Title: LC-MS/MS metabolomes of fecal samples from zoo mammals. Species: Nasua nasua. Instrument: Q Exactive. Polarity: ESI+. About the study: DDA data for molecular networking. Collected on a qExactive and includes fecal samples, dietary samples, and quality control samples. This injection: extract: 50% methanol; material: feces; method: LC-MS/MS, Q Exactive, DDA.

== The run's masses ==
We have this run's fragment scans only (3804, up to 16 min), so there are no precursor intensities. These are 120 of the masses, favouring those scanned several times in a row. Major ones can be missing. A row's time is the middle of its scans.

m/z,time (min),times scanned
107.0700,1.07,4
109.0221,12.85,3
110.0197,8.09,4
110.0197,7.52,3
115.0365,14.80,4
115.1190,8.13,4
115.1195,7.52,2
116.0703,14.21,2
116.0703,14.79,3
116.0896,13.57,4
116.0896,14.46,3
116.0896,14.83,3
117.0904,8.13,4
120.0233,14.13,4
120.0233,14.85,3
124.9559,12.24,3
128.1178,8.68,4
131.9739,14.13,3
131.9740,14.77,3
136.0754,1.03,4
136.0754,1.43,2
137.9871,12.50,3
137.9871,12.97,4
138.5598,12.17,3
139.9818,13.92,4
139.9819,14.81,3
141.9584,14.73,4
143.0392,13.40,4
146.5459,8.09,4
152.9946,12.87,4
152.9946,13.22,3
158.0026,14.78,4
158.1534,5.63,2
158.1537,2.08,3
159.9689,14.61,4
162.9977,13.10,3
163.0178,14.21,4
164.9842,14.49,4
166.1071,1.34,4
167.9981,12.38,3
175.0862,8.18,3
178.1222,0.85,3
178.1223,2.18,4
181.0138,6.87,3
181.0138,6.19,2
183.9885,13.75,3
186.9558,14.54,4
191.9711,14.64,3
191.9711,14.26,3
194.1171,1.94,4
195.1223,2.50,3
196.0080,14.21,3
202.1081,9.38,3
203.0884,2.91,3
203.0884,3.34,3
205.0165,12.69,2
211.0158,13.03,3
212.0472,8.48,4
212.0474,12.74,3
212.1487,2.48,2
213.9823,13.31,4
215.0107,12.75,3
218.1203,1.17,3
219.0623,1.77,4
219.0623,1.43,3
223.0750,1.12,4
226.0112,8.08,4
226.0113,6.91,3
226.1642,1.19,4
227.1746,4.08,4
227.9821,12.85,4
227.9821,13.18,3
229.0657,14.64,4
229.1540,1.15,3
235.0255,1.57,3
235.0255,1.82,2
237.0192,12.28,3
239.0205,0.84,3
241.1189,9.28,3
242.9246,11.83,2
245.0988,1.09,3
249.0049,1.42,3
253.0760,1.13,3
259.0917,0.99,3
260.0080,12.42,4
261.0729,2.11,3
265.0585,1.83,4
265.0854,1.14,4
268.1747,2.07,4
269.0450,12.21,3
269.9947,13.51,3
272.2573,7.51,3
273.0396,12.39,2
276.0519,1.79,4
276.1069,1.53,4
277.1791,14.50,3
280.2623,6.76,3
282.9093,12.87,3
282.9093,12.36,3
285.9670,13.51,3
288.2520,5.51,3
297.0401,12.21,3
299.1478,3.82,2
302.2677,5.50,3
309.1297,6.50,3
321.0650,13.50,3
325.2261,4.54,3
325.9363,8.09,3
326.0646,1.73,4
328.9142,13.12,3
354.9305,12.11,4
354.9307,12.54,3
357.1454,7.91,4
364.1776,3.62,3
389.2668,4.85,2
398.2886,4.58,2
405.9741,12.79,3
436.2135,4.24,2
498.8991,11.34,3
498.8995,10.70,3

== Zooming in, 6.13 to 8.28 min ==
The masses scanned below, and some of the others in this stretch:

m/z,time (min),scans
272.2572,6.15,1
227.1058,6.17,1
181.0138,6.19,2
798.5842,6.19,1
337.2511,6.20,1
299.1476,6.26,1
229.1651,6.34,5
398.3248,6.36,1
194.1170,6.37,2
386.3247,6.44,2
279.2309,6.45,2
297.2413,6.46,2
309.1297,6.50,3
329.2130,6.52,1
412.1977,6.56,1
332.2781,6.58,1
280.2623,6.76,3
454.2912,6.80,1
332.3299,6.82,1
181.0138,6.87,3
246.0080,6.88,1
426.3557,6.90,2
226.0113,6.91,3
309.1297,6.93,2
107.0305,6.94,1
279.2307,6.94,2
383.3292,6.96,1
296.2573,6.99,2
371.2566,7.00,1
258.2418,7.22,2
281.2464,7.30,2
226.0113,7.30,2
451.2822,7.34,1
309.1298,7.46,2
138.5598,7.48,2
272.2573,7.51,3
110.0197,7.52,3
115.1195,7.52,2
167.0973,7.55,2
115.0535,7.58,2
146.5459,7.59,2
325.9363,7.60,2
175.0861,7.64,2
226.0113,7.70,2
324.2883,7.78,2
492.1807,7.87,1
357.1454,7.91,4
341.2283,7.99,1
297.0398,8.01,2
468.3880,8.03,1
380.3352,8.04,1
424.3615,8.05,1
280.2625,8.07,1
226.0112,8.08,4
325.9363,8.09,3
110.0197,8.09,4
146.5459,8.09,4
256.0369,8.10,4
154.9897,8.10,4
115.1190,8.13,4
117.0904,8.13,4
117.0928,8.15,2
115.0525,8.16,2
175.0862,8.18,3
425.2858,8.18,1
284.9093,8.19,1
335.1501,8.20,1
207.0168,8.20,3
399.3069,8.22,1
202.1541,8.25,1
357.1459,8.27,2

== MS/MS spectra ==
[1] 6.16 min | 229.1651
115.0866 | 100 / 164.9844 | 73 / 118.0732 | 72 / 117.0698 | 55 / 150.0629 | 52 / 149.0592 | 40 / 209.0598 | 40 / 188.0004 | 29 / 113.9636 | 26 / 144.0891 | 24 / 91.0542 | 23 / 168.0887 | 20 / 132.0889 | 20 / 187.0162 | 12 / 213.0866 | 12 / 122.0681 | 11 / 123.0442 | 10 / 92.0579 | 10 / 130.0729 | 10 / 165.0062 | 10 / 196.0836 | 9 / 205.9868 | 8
Ion formula C10H21N4O2+; adduct and structure open. A better scan would help confirm this.
Fragment ions: 91.0542 C7H7+; 115.0866 C5H11N2O+; 123.0442 C7H7O2+; 168.0887 C8H12N2O2+•

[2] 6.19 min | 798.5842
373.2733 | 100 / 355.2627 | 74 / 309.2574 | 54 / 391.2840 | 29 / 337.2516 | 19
[2M+NH4]+ of C24H38O4; probably 12-Ketolithocholic acid, CC(CCC(=O)O)C1CCC2C3CCC4CC(O)CCC4(C)C3CC(=O)C12C or a near isomer. Likely class: Steroids and steroid derivatives. This ion alone may not settle the call.
Fragment ions: 309.2574 C23H33+; 337.2516 C24H33O+; 355.2627 C24H35O2+; 373.2733 C24H37O3+; 391.2840 C24H39O4+

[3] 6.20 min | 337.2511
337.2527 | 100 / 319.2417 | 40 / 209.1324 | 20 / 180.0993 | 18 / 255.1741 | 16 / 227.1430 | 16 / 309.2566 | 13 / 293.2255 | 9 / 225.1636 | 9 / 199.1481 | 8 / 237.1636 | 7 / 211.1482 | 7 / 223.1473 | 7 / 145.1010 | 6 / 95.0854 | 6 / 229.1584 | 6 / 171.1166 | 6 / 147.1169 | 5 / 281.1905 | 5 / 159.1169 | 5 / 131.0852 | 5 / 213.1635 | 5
Ion formula C24H33O+; adduct and structure open. A better scan would help confirm this.
Fragment ions: 95.0854 C7H11+; 131.0852 C10H11+; 145.1010 C11H13+; 147.1169 C11H15+; 159.1169 C12H15+; 171.1166 C13H15+; 199.1481 C15H19+; 209.1324 C16H17+; 211.1482 C16H19+; 213.1635 C16H21+; 223.1473 C17H19+; 225.1636 C17H21+; 227.1430 C16H19O+; 229.1584 C16H21O+; 237.1636 C18H21+; 255.1741 C18H23O+ loss of C6H10; 281.1905 C20H25O+ loss of C4H8; 293.2255 C22H29+ loss of C2H4O; 309.2566 C23H33+ loss of CO; 319.2417 C24H31+ loss of H2O; 337.2527 C24H33O+ (precursor)

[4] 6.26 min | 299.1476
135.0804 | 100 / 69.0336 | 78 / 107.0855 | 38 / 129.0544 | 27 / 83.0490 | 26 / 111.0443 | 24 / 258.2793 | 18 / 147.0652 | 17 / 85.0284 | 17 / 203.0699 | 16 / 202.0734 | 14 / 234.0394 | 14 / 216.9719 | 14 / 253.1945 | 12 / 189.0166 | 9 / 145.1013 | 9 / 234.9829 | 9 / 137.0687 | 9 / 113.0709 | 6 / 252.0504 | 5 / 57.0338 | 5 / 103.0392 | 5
Ion formula probably C15H23O6+.
Fragment ions: 57.0338 C3H5O+; 69.0336 C4H5O+; 83.0490 C5H7O+; 85.0284 C4H5O2+; 103.0392 C4H7O3+; 107.0855 C8H11+; 111.0443 C6H7O2+; 129.0544 C6H9O3+; 135.0804 C9H11O+; 145.1013 C11H13+; 147.0652 C6H11O4+; 203.0699 C12H11O3+

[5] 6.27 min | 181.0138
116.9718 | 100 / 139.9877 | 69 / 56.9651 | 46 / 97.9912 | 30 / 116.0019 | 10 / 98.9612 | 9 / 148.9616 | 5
Likely inorganic or metal-containing ion.

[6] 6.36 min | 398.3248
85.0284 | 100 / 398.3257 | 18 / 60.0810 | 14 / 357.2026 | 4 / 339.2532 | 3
Ion formula C23H44NO4+; adduct and structure open. Likely class: Fatty Acyls.
Fragment ions: 60.0810 C3H10N+; 85.0284 C4H5O2+; 398.3257 C23H44NO4+ (precursor)

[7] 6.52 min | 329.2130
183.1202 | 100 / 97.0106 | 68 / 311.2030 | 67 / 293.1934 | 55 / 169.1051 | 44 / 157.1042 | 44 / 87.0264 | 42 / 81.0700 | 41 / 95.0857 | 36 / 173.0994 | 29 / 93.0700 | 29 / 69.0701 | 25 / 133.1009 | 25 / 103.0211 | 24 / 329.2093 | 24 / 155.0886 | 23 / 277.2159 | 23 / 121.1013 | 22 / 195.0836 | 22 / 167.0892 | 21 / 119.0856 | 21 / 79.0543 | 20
Ion formula C18H33O3S+; adduct and structure open.
Fragment ions: 69.0701 C5H9+; 79.0543 C6H7+; 81.0700 C6H9+; 87.0264 C4H7S+; 93.0700 C7H9+; 95.0857 C7H11+; 97.0106 C5H5S+; 103.0211 C4H7OS+; 119.0856 C9H11+; 121.1013 C9H13+; 133.1009 C10H13+; 155.0886 C9H15S+; 157.1042 C9H17S+; 167.0892 C10H15S+; 169.1051 C10H17S+; 173.0994 C9H17OS+; 183.1202 C11H19S+; 277.2159 C18H29O2+; 293.1934 C18H29OS+ loss of 2 H2O; 311.2030 C18H31O2S+ loss of H2O

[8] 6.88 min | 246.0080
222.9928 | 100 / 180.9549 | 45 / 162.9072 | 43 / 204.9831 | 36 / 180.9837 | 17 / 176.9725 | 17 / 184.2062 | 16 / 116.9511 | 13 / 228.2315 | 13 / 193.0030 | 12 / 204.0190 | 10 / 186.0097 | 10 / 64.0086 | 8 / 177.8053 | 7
Likely inorganic or metal-containing ion.

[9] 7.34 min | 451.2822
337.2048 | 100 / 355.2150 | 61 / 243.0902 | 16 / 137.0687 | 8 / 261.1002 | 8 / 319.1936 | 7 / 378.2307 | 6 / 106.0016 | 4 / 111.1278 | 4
Ranked ion formulas (unconfirmed): C21H43N2O6S+, score 0.13.

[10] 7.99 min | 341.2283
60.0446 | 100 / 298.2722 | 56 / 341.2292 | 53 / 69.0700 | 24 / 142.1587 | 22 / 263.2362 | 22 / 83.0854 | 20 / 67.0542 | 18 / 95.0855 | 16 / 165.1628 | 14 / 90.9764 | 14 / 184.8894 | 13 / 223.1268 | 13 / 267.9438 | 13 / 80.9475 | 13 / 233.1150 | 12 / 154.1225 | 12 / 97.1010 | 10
Low-mass fragments fit 142.1587 C9H20N+, 97.1010 C7H13+, 95.0855 C7H11+, 83.0854 C6H11+, 69.0700 C5H9+, 67.0542 C5H7+, 60.0446 C2H6NO+.

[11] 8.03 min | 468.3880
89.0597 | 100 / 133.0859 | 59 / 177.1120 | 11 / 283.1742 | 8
Likely formula C24H50O7 ([M+NH4]+, ion C24H54NO7+). Likely class: Organooxygen compounds.
Fragment ions: 283.1742 C12H27O7+
Possible structures for C24H50O7 [M+NH4]+ (probability): Hexaethylene glycol monododecyl ether, CCCCCCCCCCCCOCCOCCOCCOCCOCCOCCO 15%; CCCCCCCCCCC(C)OCCOCCOCCOCCOCCOCCO (in silico) 5%; CCCCCCCC(CCCC)OCCOCCOCCOCCOCCOCCO 4%; something else 76%

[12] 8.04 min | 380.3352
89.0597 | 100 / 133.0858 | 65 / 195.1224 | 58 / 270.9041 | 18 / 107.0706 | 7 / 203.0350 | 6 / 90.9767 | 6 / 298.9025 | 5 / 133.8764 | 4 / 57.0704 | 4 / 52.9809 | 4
[M+NH4]+ of C20H42O5; a weak lead is 3,6,9,12-Tetraoxatetracosan-1-ol, CCCCCCCCCCCCOCCOCCOCCOCCO or something close to it. Likely class: Organooxygen compounds.
Fragment ions: 57.0704 C4H9+; 107.0706 C4H11O3+; 195.1224 C8H19O5+

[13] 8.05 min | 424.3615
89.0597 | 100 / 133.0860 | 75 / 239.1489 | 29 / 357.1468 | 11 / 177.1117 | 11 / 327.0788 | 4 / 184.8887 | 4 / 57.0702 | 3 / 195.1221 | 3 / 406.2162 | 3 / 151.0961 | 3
[M+NH4]+ of C22H46O6; probably Laureth-5, CCCCCCCCCCCCOCCOCCOCCOCCOCCO or a near isomer. Likely class: Organooxygen compounds.
Fragment ions: 239.1489 C10H23O6+
Possible structures for C22H46O6 [M+NH4]+ (probability): Laureth-5, CCCCCCCCCCCCOCCOCCOCCOCCOCCO 48%; CCCCCCCCCCC(C)OCCOCCOCCOCCOCCO 17%; CCCCCCCCCC(CC)OCCOCCOCCOCCOCCO 9%; CCCCCCCC(CCCC)OCCOCCOCCOCCOCCO 4%; something else 22%

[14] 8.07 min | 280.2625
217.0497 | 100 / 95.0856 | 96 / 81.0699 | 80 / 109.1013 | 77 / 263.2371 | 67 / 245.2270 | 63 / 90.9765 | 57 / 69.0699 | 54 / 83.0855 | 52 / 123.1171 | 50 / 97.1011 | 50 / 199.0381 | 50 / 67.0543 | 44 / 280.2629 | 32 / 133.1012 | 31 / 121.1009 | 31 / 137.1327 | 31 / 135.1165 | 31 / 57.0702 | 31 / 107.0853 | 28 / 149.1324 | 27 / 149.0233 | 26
Ion formula C18H34NO+; adduct and structure open. A better scan would help confirm this.
Fragment ions: 57.0702 C4H9+; 67.0543 C5H7+; 69.0699 C5H9+; 81.0699 C6H9+; 83.0855 C6H11+; 95.0856 C7H11+; 97.1011 C7H13+; 107.0853 C8H11+; 109.1013 C8H13+; 121.1009 C9H13+; 123.1171 C9H15+; 133.1012 C10H13+; 135.1165 C10H15+; 137.1327 C10H17+; 149.1324 C11H17+; 245.2270 C18H29+ loss of H2O + NH3; 263.2371 C18H31O+ loss of NH3; 280.2629 C18H34NO+ (precursor)

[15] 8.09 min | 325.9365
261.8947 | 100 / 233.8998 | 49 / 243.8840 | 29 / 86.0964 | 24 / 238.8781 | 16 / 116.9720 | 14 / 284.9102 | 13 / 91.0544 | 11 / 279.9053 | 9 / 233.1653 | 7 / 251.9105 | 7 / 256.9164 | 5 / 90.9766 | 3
Likely inorganic or metal-containing ion.

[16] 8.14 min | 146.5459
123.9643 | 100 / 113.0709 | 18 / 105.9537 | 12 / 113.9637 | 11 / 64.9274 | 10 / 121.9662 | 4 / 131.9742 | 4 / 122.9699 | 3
Likely inorganic or metal-containing ion.

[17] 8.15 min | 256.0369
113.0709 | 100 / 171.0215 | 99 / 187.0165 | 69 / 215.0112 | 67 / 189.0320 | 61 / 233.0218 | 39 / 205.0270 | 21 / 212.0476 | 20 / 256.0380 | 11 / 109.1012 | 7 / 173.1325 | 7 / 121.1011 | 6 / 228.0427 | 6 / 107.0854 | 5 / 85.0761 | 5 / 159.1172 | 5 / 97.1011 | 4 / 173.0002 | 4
Losses from the precursor: CO2 to 212.0476. Low-mass fragments fit 113.0709 C5H9N2O+. Ranked ion formulas (unconfirmed): C9H10N3O4S+, score 0.08.

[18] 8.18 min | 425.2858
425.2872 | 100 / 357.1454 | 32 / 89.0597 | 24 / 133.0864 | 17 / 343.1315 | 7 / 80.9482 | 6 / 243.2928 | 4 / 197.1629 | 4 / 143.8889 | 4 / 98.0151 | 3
Ion formula probably C22H42NaO6+.

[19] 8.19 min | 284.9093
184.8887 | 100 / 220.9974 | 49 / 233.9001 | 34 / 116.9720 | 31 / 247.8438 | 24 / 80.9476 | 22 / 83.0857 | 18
Likely inorganic or metal-containing ion.

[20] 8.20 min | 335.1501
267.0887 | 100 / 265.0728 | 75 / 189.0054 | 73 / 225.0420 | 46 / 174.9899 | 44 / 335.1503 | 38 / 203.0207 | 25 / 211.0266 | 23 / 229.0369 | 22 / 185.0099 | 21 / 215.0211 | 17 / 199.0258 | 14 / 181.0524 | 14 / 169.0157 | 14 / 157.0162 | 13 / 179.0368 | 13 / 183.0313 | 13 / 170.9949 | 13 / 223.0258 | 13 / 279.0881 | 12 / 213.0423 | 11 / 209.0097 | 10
Likely metal adduct ion.

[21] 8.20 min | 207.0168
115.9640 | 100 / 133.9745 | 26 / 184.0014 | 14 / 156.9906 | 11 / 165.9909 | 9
Likely inorganic or metal-containing ion.

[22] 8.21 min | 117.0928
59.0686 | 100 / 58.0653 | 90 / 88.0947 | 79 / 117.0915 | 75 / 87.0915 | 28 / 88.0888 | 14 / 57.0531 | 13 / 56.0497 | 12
Ion formula C5H11N2O+; adduct and structure open. The selected precursor is its M+2 isotope peak.

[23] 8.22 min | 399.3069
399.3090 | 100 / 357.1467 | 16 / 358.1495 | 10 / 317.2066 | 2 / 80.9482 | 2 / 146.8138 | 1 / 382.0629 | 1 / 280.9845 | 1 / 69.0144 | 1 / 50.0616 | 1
Ion formula C21H44NaO5+; adduct and structure open. This ion alone may not settle the call.

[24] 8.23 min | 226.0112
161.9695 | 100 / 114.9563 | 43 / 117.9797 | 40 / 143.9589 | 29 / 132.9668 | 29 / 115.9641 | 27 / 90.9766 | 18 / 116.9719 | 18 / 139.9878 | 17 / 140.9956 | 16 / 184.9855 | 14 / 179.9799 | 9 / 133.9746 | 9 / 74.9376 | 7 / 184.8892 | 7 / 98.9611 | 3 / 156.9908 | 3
Likely inorganic or metal-containing ion.

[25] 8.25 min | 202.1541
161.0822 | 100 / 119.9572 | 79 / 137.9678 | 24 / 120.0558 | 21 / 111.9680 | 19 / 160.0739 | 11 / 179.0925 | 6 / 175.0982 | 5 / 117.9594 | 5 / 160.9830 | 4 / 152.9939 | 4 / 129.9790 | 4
Unknown.

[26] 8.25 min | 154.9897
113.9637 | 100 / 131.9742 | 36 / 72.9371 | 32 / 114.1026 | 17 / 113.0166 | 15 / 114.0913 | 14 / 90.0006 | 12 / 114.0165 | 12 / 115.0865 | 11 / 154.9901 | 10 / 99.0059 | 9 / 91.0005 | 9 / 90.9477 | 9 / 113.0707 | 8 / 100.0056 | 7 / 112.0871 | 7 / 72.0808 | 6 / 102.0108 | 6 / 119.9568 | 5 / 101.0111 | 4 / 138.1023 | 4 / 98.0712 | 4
Probably not a sample metabolite as such: iron adduct ion, FeC4H7N2O+.

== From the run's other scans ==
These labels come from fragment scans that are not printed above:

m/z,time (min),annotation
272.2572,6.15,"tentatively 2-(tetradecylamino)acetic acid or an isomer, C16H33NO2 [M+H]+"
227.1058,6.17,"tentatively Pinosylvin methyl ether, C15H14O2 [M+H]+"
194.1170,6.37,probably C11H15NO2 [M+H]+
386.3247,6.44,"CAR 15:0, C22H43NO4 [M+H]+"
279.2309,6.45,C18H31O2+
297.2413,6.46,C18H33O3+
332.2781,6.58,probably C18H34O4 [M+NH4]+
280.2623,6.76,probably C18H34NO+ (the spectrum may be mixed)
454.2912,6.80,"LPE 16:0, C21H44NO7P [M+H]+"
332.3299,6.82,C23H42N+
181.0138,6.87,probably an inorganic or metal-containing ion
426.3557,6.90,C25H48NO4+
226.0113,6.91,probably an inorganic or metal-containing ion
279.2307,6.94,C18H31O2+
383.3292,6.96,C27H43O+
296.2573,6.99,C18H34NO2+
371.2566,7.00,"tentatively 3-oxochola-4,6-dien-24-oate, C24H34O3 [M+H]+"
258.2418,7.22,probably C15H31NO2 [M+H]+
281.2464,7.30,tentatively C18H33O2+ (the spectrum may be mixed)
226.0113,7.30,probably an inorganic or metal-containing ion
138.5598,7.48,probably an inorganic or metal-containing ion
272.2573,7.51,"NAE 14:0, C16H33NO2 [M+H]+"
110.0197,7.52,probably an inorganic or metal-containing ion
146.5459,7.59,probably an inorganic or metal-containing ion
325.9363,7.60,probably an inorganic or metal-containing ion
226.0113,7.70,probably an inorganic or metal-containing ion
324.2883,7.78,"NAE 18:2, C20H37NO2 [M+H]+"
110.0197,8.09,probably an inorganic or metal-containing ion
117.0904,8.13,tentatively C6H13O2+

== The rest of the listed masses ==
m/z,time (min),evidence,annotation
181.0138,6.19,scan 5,probably an inorganic or metal-containing ion
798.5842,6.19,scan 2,"likely 12-Ketolithocholic acid or an isomer, C24H38O4 [2M+NH4]+"
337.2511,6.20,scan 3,probably C24H33O+
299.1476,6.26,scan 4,tentatively C15H23O6+
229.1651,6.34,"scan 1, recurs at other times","probably C10H21N4O2+ (perhaps background, or a peak's tail)"
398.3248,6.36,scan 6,C23H44NO4+
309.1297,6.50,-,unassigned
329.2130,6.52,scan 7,C18H33O3S+
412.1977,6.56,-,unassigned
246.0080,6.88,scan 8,probably an inorganic or metal-containing ion
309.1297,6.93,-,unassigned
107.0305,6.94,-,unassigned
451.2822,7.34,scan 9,unassigned
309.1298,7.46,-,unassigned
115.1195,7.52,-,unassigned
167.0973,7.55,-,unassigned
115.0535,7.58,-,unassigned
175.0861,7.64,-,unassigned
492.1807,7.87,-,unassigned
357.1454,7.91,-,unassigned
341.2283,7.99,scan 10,unassigned
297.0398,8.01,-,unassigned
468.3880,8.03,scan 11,probably C24H50O7 [M+NH4]+
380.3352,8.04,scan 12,"tentatively 3,6,9,12-Tetraoxatetracosan-1-ol or an isomer, C20H42O5 [M+NH4]+, usually a lab contaminant"
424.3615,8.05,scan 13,"likely Laureth-5 or an isomer, C22H46O6 [M+NH4]+, usually a lab contaminant"
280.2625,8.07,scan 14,probably C18H34NO+
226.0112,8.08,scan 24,probably an inorganic or metal-containing ion
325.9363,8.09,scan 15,probably an inorganic or metal-containing ion
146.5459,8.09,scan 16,probably an inorganic or metal-containing ion
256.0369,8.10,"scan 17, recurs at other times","unassigned (perhaps background, or a peak's tail)"
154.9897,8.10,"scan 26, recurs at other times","probably an iron adduct ion (perhaps background, or a peak's tail)"
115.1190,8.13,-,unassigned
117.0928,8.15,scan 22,perhaps an isotope peak of C5H11N2O+
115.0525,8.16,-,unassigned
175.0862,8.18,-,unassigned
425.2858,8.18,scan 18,tentatively C22H42NaO6+
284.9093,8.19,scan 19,probably an inorganic or metal-containing ion
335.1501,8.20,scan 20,probably a metal adduct ion
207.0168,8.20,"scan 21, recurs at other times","probably an inorganic or metal-containing ion (perhaps background, or a peak's tail)"
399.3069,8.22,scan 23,probably C21H44NaO5+
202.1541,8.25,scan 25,unassigned
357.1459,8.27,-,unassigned